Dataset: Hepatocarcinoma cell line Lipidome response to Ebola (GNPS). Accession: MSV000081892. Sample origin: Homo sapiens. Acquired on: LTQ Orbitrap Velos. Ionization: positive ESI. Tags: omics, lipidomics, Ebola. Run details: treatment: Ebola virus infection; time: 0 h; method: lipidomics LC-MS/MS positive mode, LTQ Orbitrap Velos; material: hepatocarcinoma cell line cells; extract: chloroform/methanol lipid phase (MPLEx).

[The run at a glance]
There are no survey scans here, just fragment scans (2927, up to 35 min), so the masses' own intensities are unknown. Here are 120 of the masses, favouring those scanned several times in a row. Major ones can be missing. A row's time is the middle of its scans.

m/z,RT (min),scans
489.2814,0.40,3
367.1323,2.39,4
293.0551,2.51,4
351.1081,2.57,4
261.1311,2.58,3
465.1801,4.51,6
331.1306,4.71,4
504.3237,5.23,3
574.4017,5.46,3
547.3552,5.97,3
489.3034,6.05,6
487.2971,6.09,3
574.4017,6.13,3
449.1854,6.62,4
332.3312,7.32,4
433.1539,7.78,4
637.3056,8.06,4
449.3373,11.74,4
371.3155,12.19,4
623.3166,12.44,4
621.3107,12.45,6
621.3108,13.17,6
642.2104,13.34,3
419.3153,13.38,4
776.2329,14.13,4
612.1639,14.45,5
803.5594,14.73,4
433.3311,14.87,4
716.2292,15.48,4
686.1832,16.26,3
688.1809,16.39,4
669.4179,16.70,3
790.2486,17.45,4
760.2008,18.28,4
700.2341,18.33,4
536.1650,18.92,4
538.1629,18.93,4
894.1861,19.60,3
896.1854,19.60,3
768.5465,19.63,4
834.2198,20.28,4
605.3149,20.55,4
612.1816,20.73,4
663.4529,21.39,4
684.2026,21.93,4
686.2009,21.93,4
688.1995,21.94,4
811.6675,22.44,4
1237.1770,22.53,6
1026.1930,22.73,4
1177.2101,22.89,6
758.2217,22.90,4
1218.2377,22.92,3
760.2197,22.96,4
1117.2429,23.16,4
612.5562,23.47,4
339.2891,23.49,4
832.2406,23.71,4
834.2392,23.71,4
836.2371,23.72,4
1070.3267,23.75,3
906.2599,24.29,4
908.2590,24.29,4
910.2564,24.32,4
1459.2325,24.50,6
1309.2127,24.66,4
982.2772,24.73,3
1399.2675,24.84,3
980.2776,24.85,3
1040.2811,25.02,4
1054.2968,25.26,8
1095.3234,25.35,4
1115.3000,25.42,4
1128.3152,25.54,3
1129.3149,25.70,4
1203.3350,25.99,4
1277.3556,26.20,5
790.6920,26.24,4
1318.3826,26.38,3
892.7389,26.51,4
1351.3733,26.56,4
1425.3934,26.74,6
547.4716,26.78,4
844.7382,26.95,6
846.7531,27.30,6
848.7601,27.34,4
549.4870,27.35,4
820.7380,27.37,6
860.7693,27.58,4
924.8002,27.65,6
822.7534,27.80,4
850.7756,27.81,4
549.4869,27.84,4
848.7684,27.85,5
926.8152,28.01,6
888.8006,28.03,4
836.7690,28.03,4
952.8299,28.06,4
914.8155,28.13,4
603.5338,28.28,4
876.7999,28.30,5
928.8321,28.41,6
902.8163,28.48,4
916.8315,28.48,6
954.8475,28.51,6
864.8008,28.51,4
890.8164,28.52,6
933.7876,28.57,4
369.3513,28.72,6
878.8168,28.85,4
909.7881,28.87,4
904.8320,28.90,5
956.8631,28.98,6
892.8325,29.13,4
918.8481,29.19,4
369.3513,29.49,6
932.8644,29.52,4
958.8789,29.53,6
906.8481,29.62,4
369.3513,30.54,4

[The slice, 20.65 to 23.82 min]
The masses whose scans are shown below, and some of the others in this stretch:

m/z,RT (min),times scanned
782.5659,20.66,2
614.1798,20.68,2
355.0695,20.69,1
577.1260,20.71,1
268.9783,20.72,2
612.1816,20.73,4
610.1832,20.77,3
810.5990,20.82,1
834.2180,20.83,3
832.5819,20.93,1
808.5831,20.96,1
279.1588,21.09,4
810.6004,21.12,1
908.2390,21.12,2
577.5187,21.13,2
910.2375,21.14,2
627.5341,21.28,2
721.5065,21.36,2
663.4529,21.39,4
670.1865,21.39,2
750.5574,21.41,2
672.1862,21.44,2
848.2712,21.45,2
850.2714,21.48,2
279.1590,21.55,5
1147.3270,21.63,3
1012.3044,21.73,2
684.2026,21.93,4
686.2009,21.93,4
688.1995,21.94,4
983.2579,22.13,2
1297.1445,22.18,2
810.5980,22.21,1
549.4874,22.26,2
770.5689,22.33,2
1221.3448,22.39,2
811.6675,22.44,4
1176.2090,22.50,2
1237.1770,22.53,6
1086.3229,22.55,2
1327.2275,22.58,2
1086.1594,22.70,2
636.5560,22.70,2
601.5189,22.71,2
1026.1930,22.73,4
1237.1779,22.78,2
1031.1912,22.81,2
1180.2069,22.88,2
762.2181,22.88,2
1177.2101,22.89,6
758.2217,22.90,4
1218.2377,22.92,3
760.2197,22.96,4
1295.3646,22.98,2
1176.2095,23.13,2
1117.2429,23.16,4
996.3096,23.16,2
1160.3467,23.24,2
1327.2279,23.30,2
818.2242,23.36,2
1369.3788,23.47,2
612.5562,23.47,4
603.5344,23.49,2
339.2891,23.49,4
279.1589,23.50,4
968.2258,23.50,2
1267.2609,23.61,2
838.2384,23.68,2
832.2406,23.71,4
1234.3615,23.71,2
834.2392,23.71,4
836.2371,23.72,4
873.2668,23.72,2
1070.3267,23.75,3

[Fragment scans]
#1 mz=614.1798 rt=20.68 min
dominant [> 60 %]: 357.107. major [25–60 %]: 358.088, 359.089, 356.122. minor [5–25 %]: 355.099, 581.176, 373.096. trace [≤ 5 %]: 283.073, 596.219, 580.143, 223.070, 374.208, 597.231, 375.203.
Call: Tentative formulas, best first: C29H32N3O10S+, score 0.11.

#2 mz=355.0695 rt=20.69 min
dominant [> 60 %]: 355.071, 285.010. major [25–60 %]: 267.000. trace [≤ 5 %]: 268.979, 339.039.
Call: Reads as siloxane background ion.

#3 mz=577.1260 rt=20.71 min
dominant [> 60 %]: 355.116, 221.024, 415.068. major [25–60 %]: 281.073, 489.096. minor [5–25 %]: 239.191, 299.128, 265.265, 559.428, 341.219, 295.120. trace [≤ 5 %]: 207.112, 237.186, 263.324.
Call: Reads as siloxane background ion. A better scan would help confirm this.

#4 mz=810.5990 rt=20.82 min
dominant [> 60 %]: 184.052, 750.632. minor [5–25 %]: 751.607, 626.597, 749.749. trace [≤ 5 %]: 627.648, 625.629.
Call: Probably PC 38:4, C46H84NO8P, as [M+H]+.

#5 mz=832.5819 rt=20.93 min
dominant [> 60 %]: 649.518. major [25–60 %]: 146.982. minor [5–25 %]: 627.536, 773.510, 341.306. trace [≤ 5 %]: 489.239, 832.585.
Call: Tentatively the lipid PC 38:4 (C46H84NO8P, [M+Na]+).
Peaks:
  m/z 832.585 C46H84NNaO8P+ precursor
  m/z 773.510 C43H75NaO8P+ loss of C3H9N
  m/z 627.536 C41H71O4+
  m/z 489.239 C25H39NaO6P+
  m/z 341.306 C21H41O3+
  m/z 146.982 C2H5NaO4P+

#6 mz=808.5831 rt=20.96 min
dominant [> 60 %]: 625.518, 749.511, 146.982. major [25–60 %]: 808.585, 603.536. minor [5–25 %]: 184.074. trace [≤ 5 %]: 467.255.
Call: Best ion formula, uncertain: C44H84NNaO8P+. Class: Glycerophospholipids.
Peaks:
  m/z 808.585 C44H84NNaO8P+ precursor
  m/z 749.511 C41H75NaO8P+ loss of C3H9N
  m/z 603.536 C39H71O4+
  m/z 146.982 C2H5NaO4P+

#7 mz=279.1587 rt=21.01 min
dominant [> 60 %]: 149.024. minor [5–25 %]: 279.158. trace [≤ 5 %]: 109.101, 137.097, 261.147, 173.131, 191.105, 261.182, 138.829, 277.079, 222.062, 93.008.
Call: Tentatively Dibutyl phthalate, CCCCOC(=O)c1ccccc1C(=O)OCCCC or a related isomer (C16H22O4, [M+H]+). Class: Benzene and substituted derivatives.
Peaks:
  m/z 279.158 C16H23O4+ precursor
  m/z 149.024 C8H5O3+
  m/z 137.097 C9H13O+
  m/z 109.101 C8H13+

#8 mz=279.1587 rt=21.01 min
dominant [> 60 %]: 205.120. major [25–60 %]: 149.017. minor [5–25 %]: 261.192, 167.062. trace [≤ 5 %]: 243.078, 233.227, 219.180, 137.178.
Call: Best ion formula, uncertain: C16H23O4+. A better scan would help confirm this. Much of the strong signal is not assigned to this ion.

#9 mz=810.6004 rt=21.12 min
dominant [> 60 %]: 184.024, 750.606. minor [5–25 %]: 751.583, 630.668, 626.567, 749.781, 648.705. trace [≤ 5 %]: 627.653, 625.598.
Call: Best ion formula, uncertain: C46H85NO8P+. A better scan would help confirm this.

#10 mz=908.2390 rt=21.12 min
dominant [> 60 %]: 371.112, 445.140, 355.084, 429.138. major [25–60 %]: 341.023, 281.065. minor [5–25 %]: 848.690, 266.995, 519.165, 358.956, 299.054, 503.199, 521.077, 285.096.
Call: Reads as siloxane background ion. A better scan would help confirm this.

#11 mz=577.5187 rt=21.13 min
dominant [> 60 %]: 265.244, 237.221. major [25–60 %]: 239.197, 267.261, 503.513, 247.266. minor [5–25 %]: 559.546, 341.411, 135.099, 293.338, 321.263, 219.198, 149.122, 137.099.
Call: Best ion formula, uncertain: C37H69O4+.

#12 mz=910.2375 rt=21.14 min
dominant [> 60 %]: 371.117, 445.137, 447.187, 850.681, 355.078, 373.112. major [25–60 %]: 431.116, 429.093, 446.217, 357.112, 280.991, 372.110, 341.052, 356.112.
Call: Reads as siloxane background ion. A better scan would help confirm this.

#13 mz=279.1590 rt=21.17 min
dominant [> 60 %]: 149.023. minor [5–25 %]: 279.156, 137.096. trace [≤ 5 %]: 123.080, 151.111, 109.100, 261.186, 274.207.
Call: Tentatively Dibutyl phthalate, CCCCOC(=O)c1ccccc1C(=O)OCCCC or a related isomer (C16H22O4, [M+H]+). Class: Benzene and substituted derivatives.
Peaks:
  m/z 149.023 C8H5O3+
  m/z 137.096 C9H13O+
  m/z 123.080 C8H11O+

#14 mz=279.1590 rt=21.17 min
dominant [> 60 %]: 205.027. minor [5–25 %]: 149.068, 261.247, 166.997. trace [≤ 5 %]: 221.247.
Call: Composition C16H23O4+; not identified further. A better scan would help confirm this. Much of the strong signal is not assigned to this ion.

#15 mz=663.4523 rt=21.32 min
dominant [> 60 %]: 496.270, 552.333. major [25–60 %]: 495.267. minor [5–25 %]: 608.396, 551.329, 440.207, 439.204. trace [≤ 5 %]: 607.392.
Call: [M+H]+ of C42H63O4P, probably Tris(2,4-di-tert-butylphenyl)phosphate, CC(C)(C)c1ccc(OP(=O)(Oc2ccc(C(C)(C)C)cc2C(C)(C)C)Oc2ccc(C(C)(C)C)cc2C(C)(C)C)c(C(C)(C)C)c1.

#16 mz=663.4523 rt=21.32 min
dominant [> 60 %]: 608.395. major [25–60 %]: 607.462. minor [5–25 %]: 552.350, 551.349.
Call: Composition C42H64O4P+; not identified further. A better scan would help confirm this.

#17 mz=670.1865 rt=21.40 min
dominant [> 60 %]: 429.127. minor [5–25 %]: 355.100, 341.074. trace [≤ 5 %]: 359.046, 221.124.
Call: Reads as siloxane background ion. A better scan would help confirm this.

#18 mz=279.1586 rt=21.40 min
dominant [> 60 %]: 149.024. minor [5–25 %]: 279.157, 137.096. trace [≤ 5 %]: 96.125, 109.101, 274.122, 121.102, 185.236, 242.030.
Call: Tentatively Dibutyl phthalate, CCCCOC(=O)c1ccccc1C(=O)OCCCC or a related isomer (C16H22O4, [M+H]+). Class: Benzene and substituted derivatives.
Peaks:
  m/z 279.157 C16H23O4+ precursor
  m/z 149.024 C8H5O3+
  m/z 137.096 C9H13O+

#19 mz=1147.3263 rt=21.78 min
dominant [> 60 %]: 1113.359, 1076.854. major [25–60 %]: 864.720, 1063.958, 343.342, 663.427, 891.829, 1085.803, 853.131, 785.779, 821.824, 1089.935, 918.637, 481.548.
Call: Best ion formula, uncertain: C54H60NaO26+. Much of the strong signal is not assigned to this ion.

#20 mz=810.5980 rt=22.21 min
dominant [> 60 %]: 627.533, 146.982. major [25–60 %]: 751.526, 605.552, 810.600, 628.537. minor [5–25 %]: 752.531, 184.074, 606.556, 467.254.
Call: Composition C44H86NNaO8P+; not identified further. Class: Glycerophospholipids.
Peaks:
  m/z 810.600 C44H86NNaO8P+ precursor
  m/z 751.526 C41H77NaO8P+ loss of C3H9N
  m/z 605.552 C39H73O4+
  m/z 467.254 C23H41NaO6P+
  m/z 146.982 C2H5NaO4P+

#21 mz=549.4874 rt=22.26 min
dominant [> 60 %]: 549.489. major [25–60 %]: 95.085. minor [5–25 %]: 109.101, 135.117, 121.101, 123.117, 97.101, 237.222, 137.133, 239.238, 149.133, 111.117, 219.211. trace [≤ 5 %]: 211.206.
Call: C35H65O4+; most likely C35H66O5 as [M+H-H2O]+. No structure assigned. Class: Glycerolipids.
Peaks:
  m/z 549.489 C35H65O4+ precursor
  m/z 239.238 C16H31O+
  m/z 237.222 C16H29O+
  m/z 219.211 C16H27+
  m/z 211.206 C14H27O+
  m/z 149.133 C11H17+
  m/z 137.133 C10H17+
  m/z 135.117 C10H15+
  m/z 123.117 C9H15+
  m/z 121.101 C9H13+
  m/z 111.117 C8H15+
  m/z 109.101 C8H13+
  m/z 97.101 C7H13+
  m/z 95.085 C7H11+

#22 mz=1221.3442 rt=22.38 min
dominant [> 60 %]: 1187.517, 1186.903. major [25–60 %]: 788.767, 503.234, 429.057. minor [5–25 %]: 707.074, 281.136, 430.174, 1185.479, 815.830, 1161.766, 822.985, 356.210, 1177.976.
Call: Best ion formula, uncertain: C62H61O26+. Much of the strong signal is not assigned to this ion.

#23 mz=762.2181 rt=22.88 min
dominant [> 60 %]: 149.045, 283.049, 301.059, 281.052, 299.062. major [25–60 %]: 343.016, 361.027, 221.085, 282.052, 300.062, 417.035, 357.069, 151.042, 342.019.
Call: Low-mass fragments fit 149.045 C5H9O5+.

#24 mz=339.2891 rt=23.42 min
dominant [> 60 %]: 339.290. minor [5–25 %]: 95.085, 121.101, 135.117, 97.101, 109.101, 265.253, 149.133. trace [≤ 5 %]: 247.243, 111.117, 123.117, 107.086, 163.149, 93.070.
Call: Composition C21H39O3+; not identified further. Possibly formed in the source.
Peaks:
  m/z 339.290 C21H39O3+ precursor
  m/z 265.253 C18H33O+ loss of C3H6O2
  m/z 247.243 C18H31+ loss of C3H8O3
  m/z 163.149 C12H19+
  m/z 149.133 C11H17+
  m/z 135.117 C10H15+
  m/z 123.117 C9H15+
  m/z 121.101 C9H13+
  m/z 111.117 C8H15+
  m/z 109.101 C8H13+
  m/z 107.086 C8H11+
  m/z 97.101 C7H13+
  m/z 95.085 C7H11+
  m/z 93.070 C7H9+

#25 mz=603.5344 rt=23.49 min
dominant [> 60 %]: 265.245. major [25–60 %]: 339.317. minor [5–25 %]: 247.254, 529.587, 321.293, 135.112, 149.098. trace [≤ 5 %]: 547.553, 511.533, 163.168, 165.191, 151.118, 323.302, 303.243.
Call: Best ion formula, uncertain: C39H71O4+. Much of the strong signal is not assigned to this ion.

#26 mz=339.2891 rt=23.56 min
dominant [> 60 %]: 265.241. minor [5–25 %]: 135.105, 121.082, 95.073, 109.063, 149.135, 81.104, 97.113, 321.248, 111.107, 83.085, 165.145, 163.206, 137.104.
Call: Composition C21H39O3+; not identified further. A better scan would help confirm this. Much of the strong signal is not assigned to this ion.

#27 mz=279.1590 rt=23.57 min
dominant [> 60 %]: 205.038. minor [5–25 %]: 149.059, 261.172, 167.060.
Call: Composition C16H23O4+; not identified further. A better scan would help confirm this. Much of the strong signal is not assigned to this ion.

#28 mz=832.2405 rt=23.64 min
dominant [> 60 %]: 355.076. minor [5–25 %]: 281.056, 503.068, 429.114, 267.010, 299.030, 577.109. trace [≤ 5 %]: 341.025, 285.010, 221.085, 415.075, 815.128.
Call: Reads as siloxane background ion. A better scan would help confirm this.

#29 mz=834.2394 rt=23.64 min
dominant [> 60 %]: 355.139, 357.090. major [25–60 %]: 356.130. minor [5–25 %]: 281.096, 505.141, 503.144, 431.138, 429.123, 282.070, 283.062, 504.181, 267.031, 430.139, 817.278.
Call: Reads as siloxane background ion. A better scan would help confirm this.

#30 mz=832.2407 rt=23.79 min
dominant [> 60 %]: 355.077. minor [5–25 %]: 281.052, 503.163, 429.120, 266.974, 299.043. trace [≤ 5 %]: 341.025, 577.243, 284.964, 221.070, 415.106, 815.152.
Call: Reads as siloxane background ion. A better scan would help confirm this.

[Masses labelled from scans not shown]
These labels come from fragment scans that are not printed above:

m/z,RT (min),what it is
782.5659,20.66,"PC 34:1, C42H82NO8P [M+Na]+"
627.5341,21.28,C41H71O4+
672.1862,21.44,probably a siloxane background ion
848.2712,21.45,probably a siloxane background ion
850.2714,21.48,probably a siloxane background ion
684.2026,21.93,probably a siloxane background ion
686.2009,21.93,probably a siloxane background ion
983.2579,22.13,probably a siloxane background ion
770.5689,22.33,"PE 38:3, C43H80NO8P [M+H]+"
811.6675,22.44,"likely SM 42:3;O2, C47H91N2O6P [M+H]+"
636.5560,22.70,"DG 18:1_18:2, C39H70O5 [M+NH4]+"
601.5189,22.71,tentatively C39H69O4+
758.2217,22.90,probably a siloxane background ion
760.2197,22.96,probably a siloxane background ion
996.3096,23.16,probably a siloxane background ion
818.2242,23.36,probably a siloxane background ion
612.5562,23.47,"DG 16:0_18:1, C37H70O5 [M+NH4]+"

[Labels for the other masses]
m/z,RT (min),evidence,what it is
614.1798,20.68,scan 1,no label
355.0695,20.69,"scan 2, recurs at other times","probably a siloxane background ion (perhaps background, or a peak's tail)"
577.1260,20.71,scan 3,probably a siloxane background ion
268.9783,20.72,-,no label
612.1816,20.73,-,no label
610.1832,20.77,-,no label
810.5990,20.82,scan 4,"likely PC 38:4, C46H84NO8P [M+H]+"
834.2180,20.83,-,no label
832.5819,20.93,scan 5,"tentatively PC 38:4, C46H84NO8P [M+Na]+"
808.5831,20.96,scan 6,tentatively C44H84NNaO8P+
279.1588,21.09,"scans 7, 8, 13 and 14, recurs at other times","tentatively Dibutyl phthalate or an isomer, C16H22O4 [M+H]+, usually a lab contaminant (perhaps background, or a peak's tail)"
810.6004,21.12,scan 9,tentatively C46H85NO8P+
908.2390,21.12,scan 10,probably a siloxane background ion
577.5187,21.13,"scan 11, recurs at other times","tentatively C37H69O4+ (perhaps background, or a peak's tail)"
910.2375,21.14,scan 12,probably a siloxane background ion
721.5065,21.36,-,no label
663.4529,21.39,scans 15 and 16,"likely Tris(2,4-di-tert-butylphenyl)phosphate, C42H63O4P [M+H]+, usually a lab contaminant"
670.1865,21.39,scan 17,probably a siloxane background ion
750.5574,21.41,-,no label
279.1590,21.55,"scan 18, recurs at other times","tentatively Dibutyl phthalate or an isomer, C16H22O4 [M+H]+, usually a lab contaminant (perhaps background, or a peak's tail)"
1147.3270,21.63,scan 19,tentatively C54H60NaO26+ (the spectrum may be mixed)
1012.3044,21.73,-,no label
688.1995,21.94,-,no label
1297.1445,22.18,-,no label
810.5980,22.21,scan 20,C44H86NNaO8P+
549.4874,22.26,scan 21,probably C35H66O5 [M+H-H2O]+
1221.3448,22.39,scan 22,tentatively C62H61O26+ (the spectrum may be mixed)
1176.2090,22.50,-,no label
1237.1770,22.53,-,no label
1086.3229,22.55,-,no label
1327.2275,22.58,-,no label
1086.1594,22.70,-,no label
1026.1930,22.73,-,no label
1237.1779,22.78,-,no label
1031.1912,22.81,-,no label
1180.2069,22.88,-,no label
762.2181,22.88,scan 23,no label
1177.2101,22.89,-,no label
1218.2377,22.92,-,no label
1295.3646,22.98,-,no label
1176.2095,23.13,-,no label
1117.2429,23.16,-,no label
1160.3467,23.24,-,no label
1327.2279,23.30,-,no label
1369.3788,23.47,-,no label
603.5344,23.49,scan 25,tentatively C39H71O4+ (the spectrum may be mixed)
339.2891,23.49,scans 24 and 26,C21H39O3+
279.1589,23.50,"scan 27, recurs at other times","probably C16H23O4+ (the spectrum may be mixed) (perhaps background, or a peak's tail)"
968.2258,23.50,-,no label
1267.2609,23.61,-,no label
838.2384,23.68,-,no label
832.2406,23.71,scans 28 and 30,probably a siloxane background ion
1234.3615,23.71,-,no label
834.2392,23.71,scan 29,probably a siloxane background ion
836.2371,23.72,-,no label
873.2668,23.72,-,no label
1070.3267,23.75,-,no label